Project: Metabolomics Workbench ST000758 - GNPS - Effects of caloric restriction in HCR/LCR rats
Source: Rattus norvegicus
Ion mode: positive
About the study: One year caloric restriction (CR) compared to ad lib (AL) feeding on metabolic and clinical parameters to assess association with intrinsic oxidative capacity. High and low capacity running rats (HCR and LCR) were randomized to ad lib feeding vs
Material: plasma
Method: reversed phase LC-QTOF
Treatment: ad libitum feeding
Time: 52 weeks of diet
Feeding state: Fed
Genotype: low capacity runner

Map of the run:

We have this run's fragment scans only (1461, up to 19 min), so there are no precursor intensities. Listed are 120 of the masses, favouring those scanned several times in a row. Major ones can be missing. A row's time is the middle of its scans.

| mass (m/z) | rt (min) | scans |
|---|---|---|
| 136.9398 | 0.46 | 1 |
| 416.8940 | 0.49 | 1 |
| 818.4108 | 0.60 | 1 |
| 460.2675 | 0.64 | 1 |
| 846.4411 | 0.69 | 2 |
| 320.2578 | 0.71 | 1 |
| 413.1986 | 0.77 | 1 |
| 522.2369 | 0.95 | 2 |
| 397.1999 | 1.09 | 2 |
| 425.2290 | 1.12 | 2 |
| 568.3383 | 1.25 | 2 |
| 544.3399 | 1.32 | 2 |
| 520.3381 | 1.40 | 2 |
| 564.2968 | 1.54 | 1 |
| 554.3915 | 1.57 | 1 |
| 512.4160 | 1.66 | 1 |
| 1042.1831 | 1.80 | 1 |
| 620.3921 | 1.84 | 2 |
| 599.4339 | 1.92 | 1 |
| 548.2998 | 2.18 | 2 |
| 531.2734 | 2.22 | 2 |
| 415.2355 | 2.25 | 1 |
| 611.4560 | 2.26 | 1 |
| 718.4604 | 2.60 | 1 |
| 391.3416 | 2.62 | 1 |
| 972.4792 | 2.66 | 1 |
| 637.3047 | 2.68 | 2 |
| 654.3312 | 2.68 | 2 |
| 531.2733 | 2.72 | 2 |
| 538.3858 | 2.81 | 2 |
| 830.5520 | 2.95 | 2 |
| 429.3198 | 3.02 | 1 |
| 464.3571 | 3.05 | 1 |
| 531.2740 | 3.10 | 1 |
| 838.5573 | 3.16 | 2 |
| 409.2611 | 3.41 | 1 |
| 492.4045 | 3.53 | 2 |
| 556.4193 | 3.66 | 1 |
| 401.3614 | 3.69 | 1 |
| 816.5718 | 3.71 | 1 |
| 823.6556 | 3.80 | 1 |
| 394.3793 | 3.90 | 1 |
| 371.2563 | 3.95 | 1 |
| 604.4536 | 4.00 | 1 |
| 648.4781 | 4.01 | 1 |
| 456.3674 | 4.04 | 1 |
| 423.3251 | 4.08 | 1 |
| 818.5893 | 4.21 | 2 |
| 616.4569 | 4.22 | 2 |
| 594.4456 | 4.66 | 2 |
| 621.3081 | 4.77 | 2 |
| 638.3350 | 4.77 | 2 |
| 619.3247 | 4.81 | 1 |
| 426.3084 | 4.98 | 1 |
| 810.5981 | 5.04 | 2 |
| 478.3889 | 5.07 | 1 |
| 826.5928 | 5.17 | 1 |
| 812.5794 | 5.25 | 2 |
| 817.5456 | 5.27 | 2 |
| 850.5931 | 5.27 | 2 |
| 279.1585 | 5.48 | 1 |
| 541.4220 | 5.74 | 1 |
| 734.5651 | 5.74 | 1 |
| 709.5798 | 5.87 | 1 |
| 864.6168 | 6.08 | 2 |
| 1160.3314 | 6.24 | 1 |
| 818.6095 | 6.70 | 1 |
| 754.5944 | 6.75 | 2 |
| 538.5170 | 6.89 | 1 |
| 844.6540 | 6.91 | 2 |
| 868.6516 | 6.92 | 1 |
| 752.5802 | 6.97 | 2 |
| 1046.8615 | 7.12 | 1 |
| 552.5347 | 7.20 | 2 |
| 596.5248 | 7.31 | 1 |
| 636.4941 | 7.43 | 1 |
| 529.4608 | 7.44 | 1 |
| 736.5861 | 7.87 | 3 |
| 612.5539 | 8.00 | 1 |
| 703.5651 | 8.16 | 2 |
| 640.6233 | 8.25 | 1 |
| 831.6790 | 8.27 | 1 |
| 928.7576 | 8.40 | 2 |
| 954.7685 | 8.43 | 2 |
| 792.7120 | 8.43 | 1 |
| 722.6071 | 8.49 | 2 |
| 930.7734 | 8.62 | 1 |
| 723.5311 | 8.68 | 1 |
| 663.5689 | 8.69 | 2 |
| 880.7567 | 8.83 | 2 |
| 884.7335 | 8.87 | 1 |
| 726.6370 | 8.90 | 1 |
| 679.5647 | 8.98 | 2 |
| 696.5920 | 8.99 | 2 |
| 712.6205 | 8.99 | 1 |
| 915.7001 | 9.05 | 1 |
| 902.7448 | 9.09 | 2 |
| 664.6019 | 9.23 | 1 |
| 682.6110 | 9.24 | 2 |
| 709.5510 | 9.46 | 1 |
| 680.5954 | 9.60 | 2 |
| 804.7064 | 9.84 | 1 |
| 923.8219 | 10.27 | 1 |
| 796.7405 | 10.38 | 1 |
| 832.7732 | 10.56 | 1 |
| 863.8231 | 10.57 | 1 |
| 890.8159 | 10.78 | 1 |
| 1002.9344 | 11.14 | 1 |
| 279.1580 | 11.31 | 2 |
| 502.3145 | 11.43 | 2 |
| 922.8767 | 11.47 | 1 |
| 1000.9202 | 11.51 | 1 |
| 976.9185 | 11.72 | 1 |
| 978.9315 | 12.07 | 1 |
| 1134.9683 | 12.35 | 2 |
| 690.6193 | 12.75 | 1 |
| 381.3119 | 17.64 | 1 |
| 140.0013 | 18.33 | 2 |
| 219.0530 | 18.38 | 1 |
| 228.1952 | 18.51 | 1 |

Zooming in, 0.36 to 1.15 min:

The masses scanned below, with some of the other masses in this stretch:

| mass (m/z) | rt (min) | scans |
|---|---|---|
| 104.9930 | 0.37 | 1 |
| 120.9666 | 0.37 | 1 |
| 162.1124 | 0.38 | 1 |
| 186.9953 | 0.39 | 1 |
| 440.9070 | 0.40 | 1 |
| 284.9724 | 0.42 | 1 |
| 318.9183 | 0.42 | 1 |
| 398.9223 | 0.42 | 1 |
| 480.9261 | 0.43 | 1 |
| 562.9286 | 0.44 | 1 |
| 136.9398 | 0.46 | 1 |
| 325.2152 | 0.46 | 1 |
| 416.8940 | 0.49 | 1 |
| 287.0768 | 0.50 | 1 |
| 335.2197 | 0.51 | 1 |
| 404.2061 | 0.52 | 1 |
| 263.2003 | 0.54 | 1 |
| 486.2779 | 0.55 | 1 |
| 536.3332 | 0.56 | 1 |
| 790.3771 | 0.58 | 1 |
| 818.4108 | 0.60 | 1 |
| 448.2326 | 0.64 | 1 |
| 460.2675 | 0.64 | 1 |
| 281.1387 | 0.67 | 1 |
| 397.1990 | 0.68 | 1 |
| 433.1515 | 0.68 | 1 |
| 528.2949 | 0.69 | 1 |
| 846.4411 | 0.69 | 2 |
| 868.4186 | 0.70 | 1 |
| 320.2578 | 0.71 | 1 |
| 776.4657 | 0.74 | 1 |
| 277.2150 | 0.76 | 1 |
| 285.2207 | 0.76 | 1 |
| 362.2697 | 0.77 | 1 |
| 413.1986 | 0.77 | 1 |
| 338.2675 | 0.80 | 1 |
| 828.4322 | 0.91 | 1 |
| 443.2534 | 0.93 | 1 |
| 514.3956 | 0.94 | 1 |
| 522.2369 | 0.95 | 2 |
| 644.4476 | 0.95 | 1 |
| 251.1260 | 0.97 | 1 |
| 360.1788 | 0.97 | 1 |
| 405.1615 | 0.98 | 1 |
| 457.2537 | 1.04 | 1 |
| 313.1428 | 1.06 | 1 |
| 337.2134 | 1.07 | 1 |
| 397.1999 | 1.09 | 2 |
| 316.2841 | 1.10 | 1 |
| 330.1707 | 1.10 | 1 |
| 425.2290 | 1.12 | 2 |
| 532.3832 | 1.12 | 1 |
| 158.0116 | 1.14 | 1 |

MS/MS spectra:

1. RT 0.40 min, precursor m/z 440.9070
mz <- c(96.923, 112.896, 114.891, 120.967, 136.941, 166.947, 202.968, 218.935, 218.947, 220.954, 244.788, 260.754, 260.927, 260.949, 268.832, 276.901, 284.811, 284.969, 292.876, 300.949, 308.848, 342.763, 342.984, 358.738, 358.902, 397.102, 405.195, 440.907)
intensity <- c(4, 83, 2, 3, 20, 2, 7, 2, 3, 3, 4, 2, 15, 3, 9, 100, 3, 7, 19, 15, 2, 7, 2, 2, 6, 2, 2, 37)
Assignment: Reads as inorganic or metal-containing ion.

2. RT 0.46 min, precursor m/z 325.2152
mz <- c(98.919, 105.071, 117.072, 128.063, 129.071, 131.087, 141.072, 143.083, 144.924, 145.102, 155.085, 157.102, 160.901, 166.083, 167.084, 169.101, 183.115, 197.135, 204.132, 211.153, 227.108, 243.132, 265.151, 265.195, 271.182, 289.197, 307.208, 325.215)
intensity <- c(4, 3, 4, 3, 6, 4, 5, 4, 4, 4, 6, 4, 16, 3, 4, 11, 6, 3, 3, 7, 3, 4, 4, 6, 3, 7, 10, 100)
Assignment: Composition C22H29O2+; not identified further.

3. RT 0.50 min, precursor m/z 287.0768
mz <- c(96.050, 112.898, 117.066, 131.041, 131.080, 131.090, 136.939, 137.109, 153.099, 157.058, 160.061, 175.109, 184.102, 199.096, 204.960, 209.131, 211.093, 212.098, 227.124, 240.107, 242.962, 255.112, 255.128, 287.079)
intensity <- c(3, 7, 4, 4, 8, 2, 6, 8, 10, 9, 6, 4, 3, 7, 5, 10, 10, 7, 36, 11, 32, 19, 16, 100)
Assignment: Low-mass fragments fit 117.066 C4H9N2O2+.

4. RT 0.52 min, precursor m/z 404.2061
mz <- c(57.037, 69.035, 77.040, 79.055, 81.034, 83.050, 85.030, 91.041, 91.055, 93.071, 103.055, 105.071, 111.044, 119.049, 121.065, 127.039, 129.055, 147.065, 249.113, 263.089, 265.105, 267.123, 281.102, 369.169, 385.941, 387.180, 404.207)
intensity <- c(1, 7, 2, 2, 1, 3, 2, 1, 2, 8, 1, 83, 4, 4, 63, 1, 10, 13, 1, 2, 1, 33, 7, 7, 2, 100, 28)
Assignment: Likely formula C22H26O6 ([M+NH4]+, ion C22H30NO6+).
Peaks: 93.071 C7H9+; 105.071 C8H9+; 119.049 C8H7O+; 121.065 C8H9O+; 129.055 C6H9O3+; 147.065 C6H11O4+; 267.123 C14H19O5+; 281.102 C14H17O6+; 369.169 C22H25O5+ (H2O + NH3 lost); 387.180 C22H27O6+ (NH3 lost); 404.207 C22H30NO6+ (precursor)
Possible structures for C22H26O6 [M+NH4]+ (probability): 0.47 Cc1ccc(C2OC3COC(c4ccc(C)cc4)OC3C(C(O)CO)O2)cc1; 0.06 Cc1cccc(C2OC3COC(c4cccc(C)c4)OC3C(C(O)CO)O2)c1; 0.05 Cc1ccccc1C1OC2COC(c3ccccc3C)OC2C(C(O)CO)O1; 0.04 Cc1ccc(C2OCC(C3OC(c4ccc(C)cc4)OC3C(O)CO)O2)cc1; 0.38 not listed

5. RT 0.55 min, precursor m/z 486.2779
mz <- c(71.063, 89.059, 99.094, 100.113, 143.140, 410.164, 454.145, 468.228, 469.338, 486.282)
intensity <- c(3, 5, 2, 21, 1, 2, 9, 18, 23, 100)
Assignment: Low-mass fragments fit 100.113 C6H14N+, 89.059 C4H9O2+. Possible markers: 89.059 (polyethylene glycol unit).

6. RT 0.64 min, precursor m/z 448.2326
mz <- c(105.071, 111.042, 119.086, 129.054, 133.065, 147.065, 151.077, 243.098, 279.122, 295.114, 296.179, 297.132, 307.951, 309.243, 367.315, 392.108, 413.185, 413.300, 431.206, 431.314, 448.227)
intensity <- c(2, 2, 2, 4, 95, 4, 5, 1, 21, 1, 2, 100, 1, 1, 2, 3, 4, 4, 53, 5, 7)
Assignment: Likely formula C24H30O7 ([M+NH4]+, ion C24H34NO7+).
Peaks: 133.065 C9H9O+; 279.122 C15H19O5+; 431.206 C24H31O7+ (NH3 lost)

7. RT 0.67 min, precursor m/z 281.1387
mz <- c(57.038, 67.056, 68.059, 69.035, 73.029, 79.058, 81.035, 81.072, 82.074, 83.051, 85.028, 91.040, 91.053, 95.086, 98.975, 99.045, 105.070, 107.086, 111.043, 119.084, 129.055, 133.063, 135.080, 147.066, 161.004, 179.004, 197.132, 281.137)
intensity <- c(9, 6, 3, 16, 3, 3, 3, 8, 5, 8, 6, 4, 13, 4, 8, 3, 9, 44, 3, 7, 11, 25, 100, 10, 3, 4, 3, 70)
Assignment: Candidate ion formulas, none certain: C15H21O5+, score 0.39. Low-mass fragments fit 129.055 C6H9O3+, 107.086 C8H11+, 105.070 C8H9+, 85.028 C4H5O2+.

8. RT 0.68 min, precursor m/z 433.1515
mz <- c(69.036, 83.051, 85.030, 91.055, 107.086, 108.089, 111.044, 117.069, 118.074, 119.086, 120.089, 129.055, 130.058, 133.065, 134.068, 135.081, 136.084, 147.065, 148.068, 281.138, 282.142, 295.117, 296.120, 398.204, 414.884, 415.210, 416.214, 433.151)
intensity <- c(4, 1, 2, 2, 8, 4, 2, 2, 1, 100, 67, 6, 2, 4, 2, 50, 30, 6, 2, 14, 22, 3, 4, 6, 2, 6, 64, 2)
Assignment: Low-mass fragments fit 119.086 C9H11+, 107.086 C8H11+.

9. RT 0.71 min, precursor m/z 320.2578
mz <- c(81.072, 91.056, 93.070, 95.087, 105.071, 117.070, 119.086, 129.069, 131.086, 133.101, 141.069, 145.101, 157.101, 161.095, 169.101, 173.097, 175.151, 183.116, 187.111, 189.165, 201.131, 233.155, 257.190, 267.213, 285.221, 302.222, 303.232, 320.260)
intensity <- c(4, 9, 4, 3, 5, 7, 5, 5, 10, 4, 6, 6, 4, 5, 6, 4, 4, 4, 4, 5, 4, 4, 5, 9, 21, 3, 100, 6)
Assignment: Composition C20H34NO2+; not identified further.
Peaks: 117.070 C9H9+; 119.086 C9H11+; 131.086 C10H11+; 133.101 C10H13+; 145.101 C11H13+; 169.101 C13H13+; 189.165 C14H21+; 257.190 C18H25O+; 267.213 C20H27+ (2 H2O + NH3 lost); 285.221 C20H29O+ (H2O + NH3 lost); 303.232 C20H31O2+ (NH3 lost); 320.260 C20H34NO2+ (precursor)

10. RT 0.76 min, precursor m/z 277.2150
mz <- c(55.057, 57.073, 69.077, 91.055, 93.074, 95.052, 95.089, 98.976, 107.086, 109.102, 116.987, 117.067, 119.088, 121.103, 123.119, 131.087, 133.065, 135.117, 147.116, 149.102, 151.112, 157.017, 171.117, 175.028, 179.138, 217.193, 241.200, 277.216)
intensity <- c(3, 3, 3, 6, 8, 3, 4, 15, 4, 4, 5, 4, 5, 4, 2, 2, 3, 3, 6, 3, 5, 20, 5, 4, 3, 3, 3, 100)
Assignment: Composition C18H29O2+; not identified further.

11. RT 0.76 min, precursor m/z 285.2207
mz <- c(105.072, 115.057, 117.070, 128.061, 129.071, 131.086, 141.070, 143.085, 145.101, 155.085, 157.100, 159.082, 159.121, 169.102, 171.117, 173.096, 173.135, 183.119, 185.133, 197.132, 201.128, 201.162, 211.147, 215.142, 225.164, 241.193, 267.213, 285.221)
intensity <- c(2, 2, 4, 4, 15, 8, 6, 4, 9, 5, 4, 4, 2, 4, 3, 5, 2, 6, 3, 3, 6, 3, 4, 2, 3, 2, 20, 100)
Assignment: Composition C20H29O+; not identified further.
Peaks: 117.070 C9H9+; 129.071 C10H9+; 131.086 C10H11+; 141.070 C11H9+; 143.085 C11H11+; 145.101 C11H13+; 159.082 C11H11O+; 169.102 C13H13+; 171.117 C13H15+; 173.096 C12H13O+; 185.133 C14H17+; 197.132 C15H17+ (C5H12O lost); 201.128 C14H17O+ (C6H12 lost); 225.164 C17H21+ (C3H8O lost); 267.213 C20H27+ (H2O lost); 285.221 C20H29O+ (precursor)

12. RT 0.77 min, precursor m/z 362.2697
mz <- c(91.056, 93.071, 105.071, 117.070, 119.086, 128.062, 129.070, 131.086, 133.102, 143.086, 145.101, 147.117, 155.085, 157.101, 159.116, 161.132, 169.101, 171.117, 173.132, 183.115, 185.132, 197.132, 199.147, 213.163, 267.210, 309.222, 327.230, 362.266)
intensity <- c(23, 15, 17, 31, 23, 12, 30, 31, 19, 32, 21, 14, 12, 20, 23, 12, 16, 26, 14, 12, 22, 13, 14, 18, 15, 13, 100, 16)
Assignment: Tentative composition C22H36NO3+.
Peaks: 93.071 C7H9+; 117.070 C9H9+; 119.086 C9H11+; 128.062 C10H8+•; 129.070 C10H9+; 131.086 C10H11+; 133.102 C10H13+; 143.086 C11H11+; 145.101 C11H13+; 147.117 C11H15+; 157.101 C12H13+; 159.116 C12H15+; 161.132 C12H17+; 169.101 C13H13+; 171.117 C13H15+; 173.132 C13H17+; 197.132 C15H17+; 213.163 C16H21+; 267.210 C20H27+; 309.222 C22H29O+ (2 H2O + NH3 lost); 362.266 C22H36NO3+ (precursor)

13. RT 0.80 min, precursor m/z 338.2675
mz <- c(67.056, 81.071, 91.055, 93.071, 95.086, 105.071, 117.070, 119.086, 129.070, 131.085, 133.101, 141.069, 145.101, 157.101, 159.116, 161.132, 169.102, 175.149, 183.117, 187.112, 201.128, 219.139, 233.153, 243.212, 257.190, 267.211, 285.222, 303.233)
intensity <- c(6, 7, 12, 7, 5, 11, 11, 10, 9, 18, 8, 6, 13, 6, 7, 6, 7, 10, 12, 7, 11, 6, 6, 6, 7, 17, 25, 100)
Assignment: Composition C20H36NO3+; not identified further.
Peaks: 91.055 C7H7+; 93.071 C7H9+; 95.086 C7H11+; 105.071 C8H9+; 117.070 C9H9+; 119.086 C9H11+; 129.070 C10H9+; 131.085 C10H11+; 133.101 C10H13+; 141.069 C11H9+; 145.101 C11H13+; 157.101 C12H13+; 169.102 C13H13+; 175.149 C13H19+; 183.117 C14H15+; 243.212 C18H27+; 257.190 C18H25O+; 267.211 C20H27+; 285.222 C20H29O+ (2 H2O + NH3 lost); 303.233 C20H31O2+ (H2O + NH3 lost)

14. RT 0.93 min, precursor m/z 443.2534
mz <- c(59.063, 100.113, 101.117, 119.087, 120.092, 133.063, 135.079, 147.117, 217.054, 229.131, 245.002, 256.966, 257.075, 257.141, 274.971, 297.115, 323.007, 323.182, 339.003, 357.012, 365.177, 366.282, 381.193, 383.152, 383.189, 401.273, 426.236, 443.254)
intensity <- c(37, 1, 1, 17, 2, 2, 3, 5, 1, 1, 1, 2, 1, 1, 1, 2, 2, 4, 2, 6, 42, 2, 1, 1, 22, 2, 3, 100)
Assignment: Low-mass fragments fit 147.117 C11H15+, 119.087 C9H11+.

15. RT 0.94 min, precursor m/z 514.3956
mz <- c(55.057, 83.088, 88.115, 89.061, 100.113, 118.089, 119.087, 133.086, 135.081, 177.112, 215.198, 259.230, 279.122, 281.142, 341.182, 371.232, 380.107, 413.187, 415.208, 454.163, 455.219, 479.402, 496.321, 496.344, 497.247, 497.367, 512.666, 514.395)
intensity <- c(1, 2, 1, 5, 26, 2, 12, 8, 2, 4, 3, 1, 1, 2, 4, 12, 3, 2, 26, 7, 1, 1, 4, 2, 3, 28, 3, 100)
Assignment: Tentative composition C25H56NO9+. A better scan would help confirm this.

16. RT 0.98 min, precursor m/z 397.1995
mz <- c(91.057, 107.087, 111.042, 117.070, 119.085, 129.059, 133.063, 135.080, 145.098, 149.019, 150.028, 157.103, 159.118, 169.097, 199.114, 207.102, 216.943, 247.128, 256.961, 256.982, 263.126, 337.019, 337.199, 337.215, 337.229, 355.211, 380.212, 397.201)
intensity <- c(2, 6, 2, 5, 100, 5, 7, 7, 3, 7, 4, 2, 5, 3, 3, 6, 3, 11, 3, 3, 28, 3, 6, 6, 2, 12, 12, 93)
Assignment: Composition C24H29O5+; not identified further. A better scan would help confirm this.
Peaks: 107.087 C8H11+; 117.070 C9H9+; 119.085 C9H11+; 135.080 C9H11O+; 159.118 C12H15+; 207.102 C12H15O3+; 397.201 C24H29O5+ (precursor)
Possible structures for C24H30O6 [M+H-H2O]+ (probability): 0.17 Dimethyldibenzylidene sorbitol, Cc1ccc(C2OC3COC(c4ccc(C)c(C)c4)OC3C(C(O)CO)O2)cc1C; 0.06 Cc1ccc(C)c(C2OC3COC(c4cc(C)ccc4C)OC3C(C(O)CO)O2)c1; 0.77 not listed

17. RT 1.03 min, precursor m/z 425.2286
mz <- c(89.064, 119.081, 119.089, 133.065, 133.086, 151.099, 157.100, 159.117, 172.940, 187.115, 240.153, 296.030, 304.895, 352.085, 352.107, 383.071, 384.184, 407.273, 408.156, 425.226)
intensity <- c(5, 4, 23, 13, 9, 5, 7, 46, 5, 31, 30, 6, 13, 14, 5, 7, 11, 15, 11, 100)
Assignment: Tentative composition C24H34NaO5+.

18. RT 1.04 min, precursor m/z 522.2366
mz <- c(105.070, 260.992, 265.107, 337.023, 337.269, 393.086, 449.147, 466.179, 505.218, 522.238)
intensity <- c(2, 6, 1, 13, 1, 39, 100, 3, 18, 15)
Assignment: Candidate ion formulas, none certain: C23H40NO10S+, score 0.14.

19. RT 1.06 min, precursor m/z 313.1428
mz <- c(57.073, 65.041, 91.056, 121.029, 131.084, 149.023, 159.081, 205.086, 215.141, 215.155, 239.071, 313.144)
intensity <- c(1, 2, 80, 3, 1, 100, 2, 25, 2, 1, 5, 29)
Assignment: Likely Benzyl butyl phthalate, CCCCOC(=O)c1ccccc1C(=O)OCc1ccccc1 or a close isomer (C19H20O4, [M+H]+).
Peaks: 149.023 C8H5O3+; 205.086 C12H13O3+; 239.071 C15H11O3+ (C4H10O lost); 313.144 C19H21O4+ (precursor)
Possible structures for C19H20O4 [M+H]+ (probability): 0.45 Benzyl butyl phthalate, CCCCOC(=O)c1ccccc1C(=O)OCc1ccccc1; 0.55 not listed

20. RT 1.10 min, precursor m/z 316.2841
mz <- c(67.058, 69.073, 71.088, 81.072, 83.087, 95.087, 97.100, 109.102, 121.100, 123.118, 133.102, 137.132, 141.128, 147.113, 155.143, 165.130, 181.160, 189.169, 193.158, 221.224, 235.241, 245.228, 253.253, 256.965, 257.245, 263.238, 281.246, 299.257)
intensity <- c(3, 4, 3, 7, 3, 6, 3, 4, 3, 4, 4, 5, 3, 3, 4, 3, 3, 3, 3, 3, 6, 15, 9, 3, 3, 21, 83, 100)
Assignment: Likely formula C18H34O3 ([M+NH4]+, ion C18H38NO3+).
Peaks: 123.118 C9H15+; 133.102 C10H13+; 137.132 C10H17+; 155.143 C10H19O+; 235.241 C17H31+; 245.228 C18H29+; 253.253 C17H33O+ (CH5NO2 lost); 263.238 C18H31O+ (2 H2O + NH3 lost); 299.257 C18H35O3+ (NH3 lost)
Possible structures for C18H34O3 [M+NH4]+ (probability): 0.19 10-Oxooctadecanoic acid, CCCCCCCCC(=O)CCCCCCCCC(=O)O; 0.13 FA 18:1+1O, CCCCCCCCC1OC1CCCCCCCC(=O)O; 0.10 9-Oxooctadecanoic acid, CCCCCCCCCC(=O)CCCCCCCC(=O)O; 0.03 8-oxo-octadecanoic acid, CCCCCCCCCCC(=O)CCCCCCC(=O)O; 0.03 12-Oxooctadecanoic acid, CCCCCCC(=O)CCCCCCCCCCC(=O)O; 0.52 not listed

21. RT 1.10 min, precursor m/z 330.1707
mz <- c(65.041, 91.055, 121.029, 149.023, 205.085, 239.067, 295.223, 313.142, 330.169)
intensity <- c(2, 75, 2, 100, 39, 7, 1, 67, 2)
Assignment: Elutes with scan 19, and together they fit one molecule, C19H20O4, as [M+H]+ there and [M+NH4]+ here. [M+NH4]+ of C19H20O4: Benzyl butyl phthalate, CCCCOC(=O)c1ccccc1C(=O)OCc1ccccc1, or an isomer much like it.
Peaks: 91.055 C7H7+; 149.023 C8H5O3+; 330.169 C19H24NO4+ (precursor)

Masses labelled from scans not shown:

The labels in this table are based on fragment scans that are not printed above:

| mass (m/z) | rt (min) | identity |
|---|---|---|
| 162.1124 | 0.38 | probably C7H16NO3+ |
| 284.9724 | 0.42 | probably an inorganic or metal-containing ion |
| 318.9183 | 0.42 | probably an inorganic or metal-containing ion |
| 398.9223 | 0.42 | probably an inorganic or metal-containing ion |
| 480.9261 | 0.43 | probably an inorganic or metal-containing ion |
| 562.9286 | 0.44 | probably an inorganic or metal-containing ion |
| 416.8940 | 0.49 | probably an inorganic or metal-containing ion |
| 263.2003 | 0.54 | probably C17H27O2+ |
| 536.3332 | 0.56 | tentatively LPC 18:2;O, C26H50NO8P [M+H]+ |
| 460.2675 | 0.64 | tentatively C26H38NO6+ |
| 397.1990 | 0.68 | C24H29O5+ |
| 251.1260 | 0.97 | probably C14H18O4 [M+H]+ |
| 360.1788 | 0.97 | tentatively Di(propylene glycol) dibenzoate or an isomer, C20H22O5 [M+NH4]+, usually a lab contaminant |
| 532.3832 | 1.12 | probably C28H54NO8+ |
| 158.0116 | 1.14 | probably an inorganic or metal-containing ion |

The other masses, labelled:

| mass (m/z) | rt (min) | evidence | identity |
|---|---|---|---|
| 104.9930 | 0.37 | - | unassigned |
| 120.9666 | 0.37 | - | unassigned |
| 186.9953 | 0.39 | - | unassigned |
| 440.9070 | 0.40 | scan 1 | probably an inorganic or metal-containing ion |
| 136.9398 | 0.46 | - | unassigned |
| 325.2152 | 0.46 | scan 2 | probably C22H29O2+ |
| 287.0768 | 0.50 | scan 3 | unassigned |
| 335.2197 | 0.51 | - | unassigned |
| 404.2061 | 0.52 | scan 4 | probably C22H26O6 [M+NH4]+ |
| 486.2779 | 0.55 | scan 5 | unassigned |
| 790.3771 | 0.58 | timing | probably [2M+NH4]+ of the molecule that gives 404.2061 (C22H26O6) |
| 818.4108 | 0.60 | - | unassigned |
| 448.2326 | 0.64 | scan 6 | probably C24H30O7 [M+NH4]+ |
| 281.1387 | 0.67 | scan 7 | unassigned |
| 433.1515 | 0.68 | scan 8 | unassigned |
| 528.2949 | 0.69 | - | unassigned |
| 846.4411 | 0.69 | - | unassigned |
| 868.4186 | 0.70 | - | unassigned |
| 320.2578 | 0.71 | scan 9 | C20H34NO2+ |
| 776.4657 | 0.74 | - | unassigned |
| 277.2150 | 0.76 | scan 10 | probably C18H29O2+ |
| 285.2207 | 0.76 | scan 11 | C20H29O+ |
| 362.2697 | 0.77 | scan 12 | tentatively C22H36NO3+ |
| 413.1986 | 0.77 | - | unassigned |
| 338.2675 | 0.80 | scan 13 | C20H36NO3+ |
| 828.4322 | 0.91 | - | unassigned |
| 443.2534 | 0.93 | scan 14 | unassigned |
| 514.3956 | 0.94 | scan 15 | tentatively C25H56NO9+ |
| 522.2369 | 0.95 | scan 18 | unassigned |
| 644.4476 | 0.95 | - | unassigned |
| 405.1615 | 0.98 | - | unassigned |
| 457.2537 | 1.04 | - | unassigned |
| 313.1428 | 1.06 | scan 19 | likely Benzyl butyl phthalate or an isomer, C19H20O4 [M+H]+, usually a lab contaminant |
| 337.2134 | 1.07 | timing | probably [M+K]+ of the molecule that gives 316.2841 (C18H34O3) |
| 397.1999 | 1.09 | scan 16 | probably C24H29O5+ |
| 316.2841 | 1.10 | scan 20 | probably C18H34O3 [M+NH4]+ |
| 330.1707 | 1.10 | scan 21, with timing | probably [M+NH4]+ of the molecule that gives 313.1428 (likely Benzyl butyl phthalate or an isomer), usually a lab contaminant |
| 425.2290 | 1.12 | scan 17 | tentatively C24H34NaO5+ |

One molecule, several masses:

- At 0.52 min, 2 masses probably come from one molecule, C22H26O6: 404.2061 [M+NH4]+ and 790.3771 [2M+NH4]+.
- At 1.06 min, 2 masses probably come from one molecule, likely Benzyl butyl phthalate or an isomer (C19H20O4), usually a lab contaminant: 313.1428 [M+H]+ and 330.1707 [M+NH4]+.
- At 1.10 min, 2 masses probably come from one molecule, C18H34O3: 316.2841 [M+NH4]+ and 337.2134 [M+K]+.